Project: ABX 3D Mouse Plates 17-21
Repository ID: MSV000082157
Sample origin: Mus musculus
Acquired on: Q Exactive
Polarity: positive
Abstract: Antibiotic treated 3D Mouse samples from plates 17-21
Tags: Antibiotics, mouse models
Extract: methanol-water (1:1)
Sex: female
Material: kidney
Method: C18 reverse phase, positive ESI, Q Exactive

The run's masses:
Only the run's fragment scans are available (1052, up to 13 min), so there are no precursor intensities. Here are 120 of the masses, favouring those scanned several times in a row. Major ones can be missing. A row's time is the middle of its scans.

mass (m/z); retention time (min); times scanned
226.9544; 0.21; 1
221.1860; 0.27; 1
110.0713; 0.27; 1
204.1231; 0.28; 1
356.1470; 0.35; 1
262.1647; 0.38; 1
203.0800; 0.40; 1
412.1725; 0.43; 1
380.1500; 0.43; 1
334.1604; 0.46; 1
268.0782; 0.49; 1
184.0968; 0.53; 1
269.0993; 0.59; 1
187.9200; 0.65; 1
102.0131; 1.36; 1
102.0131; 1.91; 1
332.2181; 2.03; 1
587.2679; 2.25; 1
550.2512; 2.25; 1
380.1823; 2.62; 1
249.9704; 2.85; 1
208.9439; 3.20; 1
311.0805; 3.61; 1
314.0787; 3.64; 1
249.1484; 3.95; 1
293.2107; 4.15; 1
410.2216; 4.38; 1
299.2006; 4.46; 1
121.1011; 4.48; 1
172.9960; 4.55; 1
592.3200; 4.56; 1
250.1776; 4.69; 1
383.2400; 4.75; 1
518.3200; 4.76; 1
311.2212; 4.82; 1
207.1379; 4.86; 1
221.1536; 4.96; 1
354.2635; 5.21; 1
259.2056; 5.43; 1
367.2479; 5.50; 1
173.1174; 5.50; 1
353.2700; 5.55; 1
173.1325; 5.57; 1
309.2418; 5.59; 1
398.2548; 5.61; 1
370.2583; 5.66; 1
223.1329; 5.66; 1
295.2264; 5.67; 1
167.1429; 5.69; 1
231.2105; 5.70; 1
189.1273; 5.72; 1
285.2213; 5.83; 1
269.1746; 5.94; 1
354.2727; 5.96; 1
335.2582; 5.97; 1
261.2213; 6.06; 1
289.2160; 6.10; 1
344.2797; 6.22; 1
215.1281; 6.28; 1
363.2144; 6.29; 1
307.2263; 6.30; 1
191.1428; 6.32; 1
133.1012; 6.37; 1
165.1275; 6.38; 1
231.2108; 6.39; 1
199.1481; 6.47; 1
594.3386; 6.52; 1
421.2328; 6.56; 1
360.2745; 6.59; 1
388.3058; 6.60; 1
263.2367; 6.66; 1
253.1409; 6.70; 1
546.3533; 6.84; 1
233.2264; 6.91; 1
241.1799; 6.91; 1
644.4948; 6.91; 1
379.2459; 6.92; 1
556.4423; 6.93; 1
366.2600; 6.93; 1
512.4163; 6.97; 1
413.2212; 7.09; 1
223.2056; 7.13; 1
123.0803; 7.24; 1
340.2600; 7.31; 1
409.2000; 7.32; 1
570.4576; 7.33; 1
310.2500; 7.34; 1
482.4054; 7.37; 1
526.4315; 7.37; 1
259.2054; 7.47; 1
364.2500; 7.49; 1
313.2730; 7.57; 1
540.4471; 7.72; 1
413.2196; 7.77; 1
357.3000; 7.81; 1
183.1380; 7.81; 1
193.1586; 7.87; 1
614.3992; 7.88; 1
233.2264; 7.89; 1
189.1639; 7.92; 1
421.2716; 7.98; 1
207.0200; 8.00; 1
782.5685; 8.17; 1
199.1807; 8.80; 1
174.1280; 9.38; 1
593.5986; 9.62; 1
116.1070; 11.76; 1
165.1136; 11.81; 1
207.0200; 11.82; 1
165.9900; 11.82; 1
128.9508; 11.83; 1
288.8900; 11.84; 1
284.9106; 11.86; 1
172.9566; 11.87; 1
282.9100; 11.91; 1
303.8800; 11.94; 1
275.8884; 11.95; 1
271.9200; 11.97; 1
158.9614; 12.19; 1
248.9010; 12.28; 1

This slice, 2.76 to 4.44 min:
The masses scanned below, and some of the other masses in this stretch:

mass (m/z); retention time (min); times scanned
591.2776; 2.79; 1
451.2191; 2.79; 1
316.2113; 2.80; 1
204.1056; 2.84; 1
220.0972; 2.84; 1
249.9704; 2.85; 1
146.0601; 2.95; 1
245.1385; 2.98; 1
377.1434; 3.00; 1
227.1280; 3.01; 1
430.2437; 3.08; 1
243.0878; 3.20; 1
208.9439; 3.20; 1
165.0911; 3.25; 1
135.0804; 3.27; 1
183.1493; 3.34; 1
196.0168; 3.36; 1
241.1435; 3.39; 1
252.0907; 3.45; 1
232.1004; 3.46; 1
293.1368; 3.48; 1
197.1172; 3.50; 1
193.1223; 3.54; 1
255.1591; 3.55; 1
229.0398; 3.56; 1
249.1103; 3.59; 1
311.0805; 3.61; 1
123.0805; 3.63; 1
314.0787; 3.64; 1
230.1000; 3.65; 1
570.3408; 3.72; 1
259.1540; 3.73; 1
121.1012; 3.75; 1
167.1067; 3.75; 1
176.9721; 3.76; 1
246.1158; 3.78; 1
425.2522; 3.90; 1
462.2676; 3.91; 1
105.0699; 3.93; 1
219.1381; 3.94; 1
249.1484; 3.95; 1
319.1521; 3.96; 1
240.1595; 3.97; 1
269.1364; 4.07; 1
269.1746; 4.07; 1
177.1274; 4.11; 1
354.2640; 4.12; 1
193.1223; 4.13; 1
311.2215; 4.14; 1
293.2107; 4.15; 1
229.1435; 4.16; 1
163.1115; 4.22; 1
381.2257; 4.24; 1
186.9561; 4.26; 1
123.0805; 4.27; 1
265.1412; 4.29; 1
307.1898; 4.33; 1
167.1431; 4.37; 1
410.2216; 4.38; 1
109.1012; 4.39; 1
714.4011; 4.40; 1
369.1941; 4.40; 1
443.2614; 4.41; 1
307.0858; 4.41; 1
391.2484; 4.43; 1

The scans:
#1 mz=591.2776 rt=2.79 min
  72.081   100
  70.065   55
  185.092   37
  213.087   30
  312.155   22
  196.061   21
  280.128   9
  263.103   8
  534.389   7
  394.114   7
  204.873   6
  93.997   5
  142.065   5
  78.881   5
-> Likely formula C27H38N6O9 ([M+H]+, ion C27H39N6O9+).

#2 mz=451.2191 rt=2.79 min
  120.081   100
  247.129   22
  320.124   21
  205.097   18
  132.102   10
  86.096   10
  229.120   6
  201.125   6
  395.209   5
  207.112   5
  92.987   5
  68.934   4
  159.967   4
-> Likely formula C21H30N4O7 ([M+H]+, ion C21H31N4O7+). Likely class: Polypeptides.
Candidates for C21H30N4O7 [M+H]+, with the chance of each:
- CC(C)CC(NC(=O)C(CC(=O)O)NC(=O)CNC(=O)C(N)Cc1ccccc1)C(=O)O (in silico), p=0.07
- CCC(C)C(NC(=O)C(CC(=O)O)NC(=O)CNC(=O)C(N)Cc1ccccc1)C(=O)O (in silico), p=0.03
- none of these, p=0.90

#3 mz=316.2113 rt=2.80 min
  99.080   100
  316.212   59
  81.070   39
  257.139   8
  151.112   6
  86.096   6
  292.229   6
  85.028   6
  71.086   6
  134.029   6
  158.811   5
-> Ion formula C16H30NO5+; adduct and structure open.

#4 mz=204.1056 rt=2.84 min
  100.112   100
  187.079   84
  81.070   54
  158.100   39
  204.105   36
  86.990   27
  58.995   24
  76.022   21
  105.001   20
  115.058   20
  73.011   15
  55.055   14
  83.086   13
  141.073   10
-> Ion formula C9H18NO2S+; adduct and structure open. Likely class: Carboxylic acids and derivatives.

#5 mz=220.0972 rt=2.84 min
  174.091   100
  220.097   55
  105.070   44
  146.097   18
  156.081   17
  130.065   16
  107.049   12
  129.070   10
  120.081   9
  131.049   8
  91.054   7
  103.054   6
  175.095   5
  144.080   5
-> Ion formula C12H14NO3+; adduct and structure open.

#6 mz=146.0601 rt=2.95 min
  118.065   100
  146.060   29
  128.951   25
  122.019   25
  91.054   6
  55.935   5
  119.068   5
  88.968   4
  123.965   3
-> Ion formula C9H8NO+; adduct and structure open. Likely class: Indoles and derivatives.

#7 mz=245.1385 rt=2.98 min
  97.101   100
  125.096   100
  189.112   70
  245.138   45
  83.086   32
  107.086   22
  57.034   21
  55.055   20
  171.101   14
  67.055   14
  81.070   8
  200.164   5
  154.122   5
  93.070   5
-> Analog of Diethyl 2-methyl-3-oxosuccinate (CCOC(=O)C(=O)C(C)C(=O)OCC); mass difference +42.0470, +C3H6. Formula C12H20O5, [M+H]+. The scaffold is a hypothesis.

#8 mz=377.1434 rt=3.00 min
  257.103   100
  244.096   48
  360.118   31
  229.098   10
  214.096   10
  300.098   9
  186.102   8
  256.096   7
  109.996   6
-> Neutral losses: NH3 to 360.118. [M+H]+ of C17H20N4O6, probably Riboflavin, Cc1cc2nc3c(=O)[nH]c(=O)nc-3n(CC(O)C(O)C(O)CO)c2cc1C.
Candidates for C17H20N4O6 [M+H]+, with the chance of each:
- Riboflavin, Cc1cc2nc3c(=O)[nH]c(=O)nc-3n(CC(O)C(O)C(O)CO)c2cc1C, p=0.80
- none of these, p=0.20

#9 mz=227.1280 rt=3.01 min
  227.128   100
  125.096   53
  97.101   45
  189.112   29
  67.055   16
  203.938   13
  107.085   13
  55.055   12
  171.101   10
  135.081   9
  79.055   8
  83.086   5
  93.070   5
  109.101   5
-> Elutes with scan 7, and together they fit one molecule, C12H20O5, as [M+H]+ there and [M+H-H2O]+ here. So this ion is probably C12H19O4+.

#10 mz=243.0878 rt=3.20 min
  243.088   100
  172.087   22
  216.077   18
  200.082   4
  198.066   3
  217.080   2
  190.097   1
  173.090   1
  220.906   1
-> C12H10N4O2, seen as [M+H]+. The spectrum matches lumichrome, n1c2cc(C)c(C)cc2nc2c(O)nc(O)nc12 (MSI level 2).

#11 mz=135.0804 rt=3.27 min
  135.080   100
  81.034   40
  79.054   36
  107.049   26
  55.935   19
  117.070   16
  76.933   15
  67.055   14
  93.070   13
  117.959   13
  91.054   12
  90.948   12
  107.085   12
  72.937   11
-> Ion formula C9H11O+; adduct and structure open.

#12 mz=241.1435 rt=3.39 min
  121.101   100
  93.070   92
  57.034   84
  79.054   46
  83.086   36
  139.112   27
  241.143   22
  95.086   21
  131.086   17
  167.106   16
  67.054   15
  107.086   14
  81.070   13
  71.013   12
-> Ion formula C13H21O4+; adduct and structure open.

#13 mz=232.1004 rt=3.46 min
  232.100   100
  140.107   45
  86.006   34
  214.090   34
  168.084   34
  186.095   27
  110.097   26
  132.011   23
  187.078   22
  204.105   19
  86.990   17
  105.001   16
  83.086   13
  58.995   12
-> Tentative composition C10H18NO3S+.
Candidates for C10H17NO3S [M+H]+, with the chance of each:
- CCCCCC(=O)C1NC(C(=O)O)CS1 (in silico), p=0.17
- none of these, p=0.83

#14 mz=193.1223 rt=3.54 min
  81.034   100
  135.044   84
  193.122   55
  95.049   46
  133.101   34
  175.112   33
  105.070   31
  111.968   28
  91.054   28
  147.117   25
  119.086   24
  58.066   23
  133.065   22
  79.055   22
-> Ion formula C12H17O2+; adduct and structure open.

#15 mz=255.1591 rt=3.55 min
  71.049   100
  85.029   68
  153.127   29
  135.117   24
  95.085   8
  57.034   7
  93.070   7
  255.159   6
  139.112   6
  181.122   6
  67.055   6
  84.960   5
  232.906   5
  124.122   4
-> Ion formula C14H23O4+; adduct and structure open.

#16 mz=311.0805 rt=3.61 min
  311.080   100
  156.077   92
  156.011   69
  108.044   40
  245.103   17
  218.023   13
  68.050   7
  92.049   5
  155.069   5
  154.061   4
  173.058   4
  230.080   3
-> C12H14N4O4S, seen as [M+H]+. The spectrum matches Sulfadimethoxine, COc1cc(NS(=O)(=O)c2ccc(N)cc2)nc(OC)n1 (MSI level 2).

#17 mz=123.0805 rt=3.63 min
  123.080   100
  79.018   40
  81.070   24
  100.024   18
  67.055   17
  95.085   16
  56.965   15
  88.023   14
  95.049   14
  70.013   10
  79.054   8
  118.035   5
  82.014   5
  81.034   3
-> Likely formula C8H10O ([M+H]+, ion C8H11O+).

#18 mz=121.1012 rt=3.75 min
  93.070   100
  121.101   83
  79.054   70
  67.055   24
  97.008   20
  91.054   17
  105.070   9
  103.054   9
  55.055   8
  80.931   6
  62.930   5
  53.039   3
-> Ion formula C9H13+; adduct and structure open.

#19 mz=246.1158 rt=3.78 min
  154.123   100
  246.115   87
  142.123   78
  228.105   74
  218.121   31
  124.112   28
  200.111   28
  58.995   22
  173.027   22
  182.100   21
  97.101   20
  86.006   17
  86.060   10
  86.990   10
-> Ion formula C11H20NO3S+; adduct and structure open.

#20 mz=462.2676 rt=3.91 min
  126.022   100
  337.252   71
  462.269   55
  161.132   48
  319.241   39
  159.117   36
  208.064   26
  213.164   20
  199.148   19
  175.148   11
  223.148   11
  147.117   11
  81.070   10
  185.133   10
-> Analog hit: taurohyocholic acid | CC(CCC(=O)NCCS(=O)(=O)O)C1CCC2C3C(O)C(O)C4CC(O)CCC4(C)C3CCC12C | [M+H-2H2O]+ | delta -18.0106 | -H2O. Ion formula C26H40NO4S+. The formula is firmer than the structure.

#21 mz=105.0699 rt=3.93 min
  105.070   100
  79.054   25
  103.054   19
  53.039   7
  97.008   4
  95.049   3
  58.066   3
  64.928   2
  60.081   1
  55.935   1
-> Ion formula C8H9+; adduct and structure open.

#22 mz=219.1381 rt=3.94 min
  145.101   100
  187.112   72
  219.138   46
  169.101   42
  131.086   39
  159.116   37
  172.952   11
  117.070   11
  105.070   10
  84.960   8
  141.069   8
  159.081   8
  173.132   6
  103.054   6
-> Ion formula C14H19O2+; adduct and structure open.

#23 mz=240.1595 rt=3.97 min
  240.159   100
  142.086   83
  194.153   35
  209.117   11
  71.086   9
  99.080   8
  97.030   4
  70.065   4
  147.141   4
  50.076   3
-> Likely formula C13H21NO3 ([M+H]+, ion C13H22NO3+). Likely class: Carboxylic acids and derivatives.

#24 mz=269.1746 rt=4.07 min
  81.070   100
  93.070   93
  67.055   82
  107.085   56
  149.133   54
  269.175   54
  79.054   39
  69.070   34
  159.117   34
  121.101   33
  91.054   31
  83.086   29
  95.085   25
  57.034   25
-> Ion formula C15H25O4+; adduct and structure open.

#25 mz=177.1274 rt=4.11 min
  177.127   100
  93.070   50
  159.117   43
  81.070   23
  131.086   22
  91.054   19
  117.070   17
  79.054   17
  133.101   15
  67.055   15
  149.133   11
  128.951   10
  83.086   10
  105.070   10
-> Ion formula C12H17O+; adduct and structure open.

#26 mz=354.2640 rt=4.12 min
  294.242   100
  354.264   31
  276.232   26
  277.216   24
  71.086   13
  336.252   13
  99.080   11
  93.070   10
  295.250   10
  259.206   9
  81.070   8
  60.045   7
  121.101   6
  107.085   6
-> Ion formula C20H36NO4+; adduct and structure open.

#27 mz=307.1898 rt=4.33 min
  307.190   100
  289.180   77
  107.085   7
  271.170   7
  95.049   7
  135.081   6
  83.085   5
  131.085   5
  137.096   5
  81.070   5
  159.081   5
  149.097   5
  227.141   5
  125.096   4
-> Ion formula C18H27O4+; adduct and structure open.

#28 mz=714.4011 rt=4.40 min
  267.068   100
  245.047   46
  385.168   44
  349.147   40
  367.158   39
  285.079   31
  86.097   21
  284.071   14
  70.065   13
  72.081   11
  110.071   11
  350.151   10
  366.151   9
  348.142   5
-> By mass alone: 110.071 C5H8N3+, 86.097 C5H12N+, 72.081 C4H10N+, 70.065 C4H8N+. No formula scored well. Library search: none.

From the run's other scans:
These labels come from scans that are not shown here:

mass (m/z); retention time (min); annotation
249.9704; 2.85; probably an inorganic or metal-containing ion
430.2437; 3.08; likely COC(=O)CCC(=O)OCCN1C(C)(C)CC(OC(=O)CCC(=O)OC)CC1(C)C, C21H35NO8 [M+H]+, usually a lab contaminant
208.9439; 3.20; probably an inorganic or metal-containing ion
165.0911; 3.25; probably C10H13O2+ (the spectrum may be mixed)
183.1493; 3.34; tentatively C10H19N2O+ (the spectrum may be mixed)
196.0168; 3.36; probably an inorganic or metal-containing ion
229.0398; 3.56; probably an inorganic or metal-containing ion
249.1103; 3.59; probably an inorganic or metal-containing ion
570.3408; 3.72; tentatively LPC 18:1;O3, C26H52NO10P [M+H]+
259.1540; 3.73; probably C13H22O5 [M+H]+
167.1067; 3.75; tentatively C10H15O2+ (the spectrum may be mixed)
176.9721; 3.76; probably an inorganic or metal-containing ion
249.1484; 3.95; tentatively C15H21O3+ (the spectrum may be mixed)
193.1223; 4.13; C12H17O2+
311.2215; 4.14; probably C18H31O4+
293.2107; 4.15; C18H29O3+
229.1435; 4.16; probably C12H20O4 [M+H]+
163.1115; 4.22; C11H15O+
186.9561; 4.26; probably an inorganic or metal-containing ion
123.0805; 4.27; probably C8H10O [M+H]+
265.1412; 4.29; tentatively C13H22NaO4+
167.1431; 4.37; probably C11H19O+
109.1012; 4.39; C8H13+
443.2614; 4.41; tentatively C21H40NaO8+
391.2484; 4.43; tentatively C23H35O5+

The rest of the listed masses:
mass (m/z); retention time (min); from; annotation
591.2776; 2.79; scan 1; probably C27H38N6O9 [M+H]+
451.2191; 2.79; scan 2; probably C21H30N4O7 [M+H]+
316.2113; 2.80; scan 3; C16H30NO5+
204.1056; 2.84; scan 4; C9H18NO2S+
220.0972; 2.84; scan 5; C12H14NO3+
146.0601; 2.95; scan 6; C9H8NO+
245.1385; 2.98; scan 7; probably C12H20O5 [M+H]+
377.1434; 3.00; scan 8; likely Riboflavin, C17H20N4O6 [M+H]+
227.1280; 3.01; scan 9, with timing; probably [M+H-H2O]+ of the molecule that gives 245.1385 (C12H20O5)
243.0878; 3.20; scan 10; putatively lumichrome, C12H10N4O2 [M+H]+
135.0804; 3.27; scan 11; C9H11O+
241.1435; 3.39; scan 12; C13H21O4+
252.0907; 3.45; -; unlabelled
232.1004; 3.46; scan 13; tentatively C10H18NO3S+
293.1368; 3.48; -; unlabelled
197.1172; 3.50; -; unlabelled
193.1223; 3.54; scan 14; C12H17O2+
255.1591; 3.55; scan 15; C14H23O4+
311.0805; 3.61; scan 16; putatively Sulfadimethoxine, C12H14N4O4S [M+H]+, often an added standard
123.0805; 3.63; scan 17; probably C8H10O [M+H]+
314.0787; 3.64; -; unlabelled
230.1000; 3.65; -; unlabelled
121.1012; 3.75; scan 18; C9H13+
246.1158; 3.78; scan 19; C11H20NO3S+
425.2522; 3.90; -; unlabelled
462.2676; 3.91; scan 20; C26H40NO4S+
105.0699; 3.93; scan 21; C8H9+
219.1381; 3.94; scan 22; C14H19O2+
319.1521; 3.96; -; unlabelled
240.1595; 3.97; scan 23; probably C13H21NO3 [M+H]+
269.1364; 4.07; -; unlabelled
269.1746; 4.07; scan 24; C15H25O4+
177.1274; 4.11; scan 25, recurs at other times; C12H17O+ (perhaps background, or a peak's tail)
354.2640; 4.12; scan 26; C20H36NO4+
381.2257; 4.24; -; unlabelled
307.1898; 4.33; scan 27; C18H27O4+
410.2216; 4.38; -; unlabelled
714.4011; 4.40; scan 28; unlabelled
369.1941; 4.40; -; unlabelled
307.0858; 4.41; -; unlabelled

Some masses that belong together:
- At 2.98 min, 2 masses probably come from one molecule, C12H20O5: 245.1385 [M+H]+ and 227.1280 [M+H-H2O]+.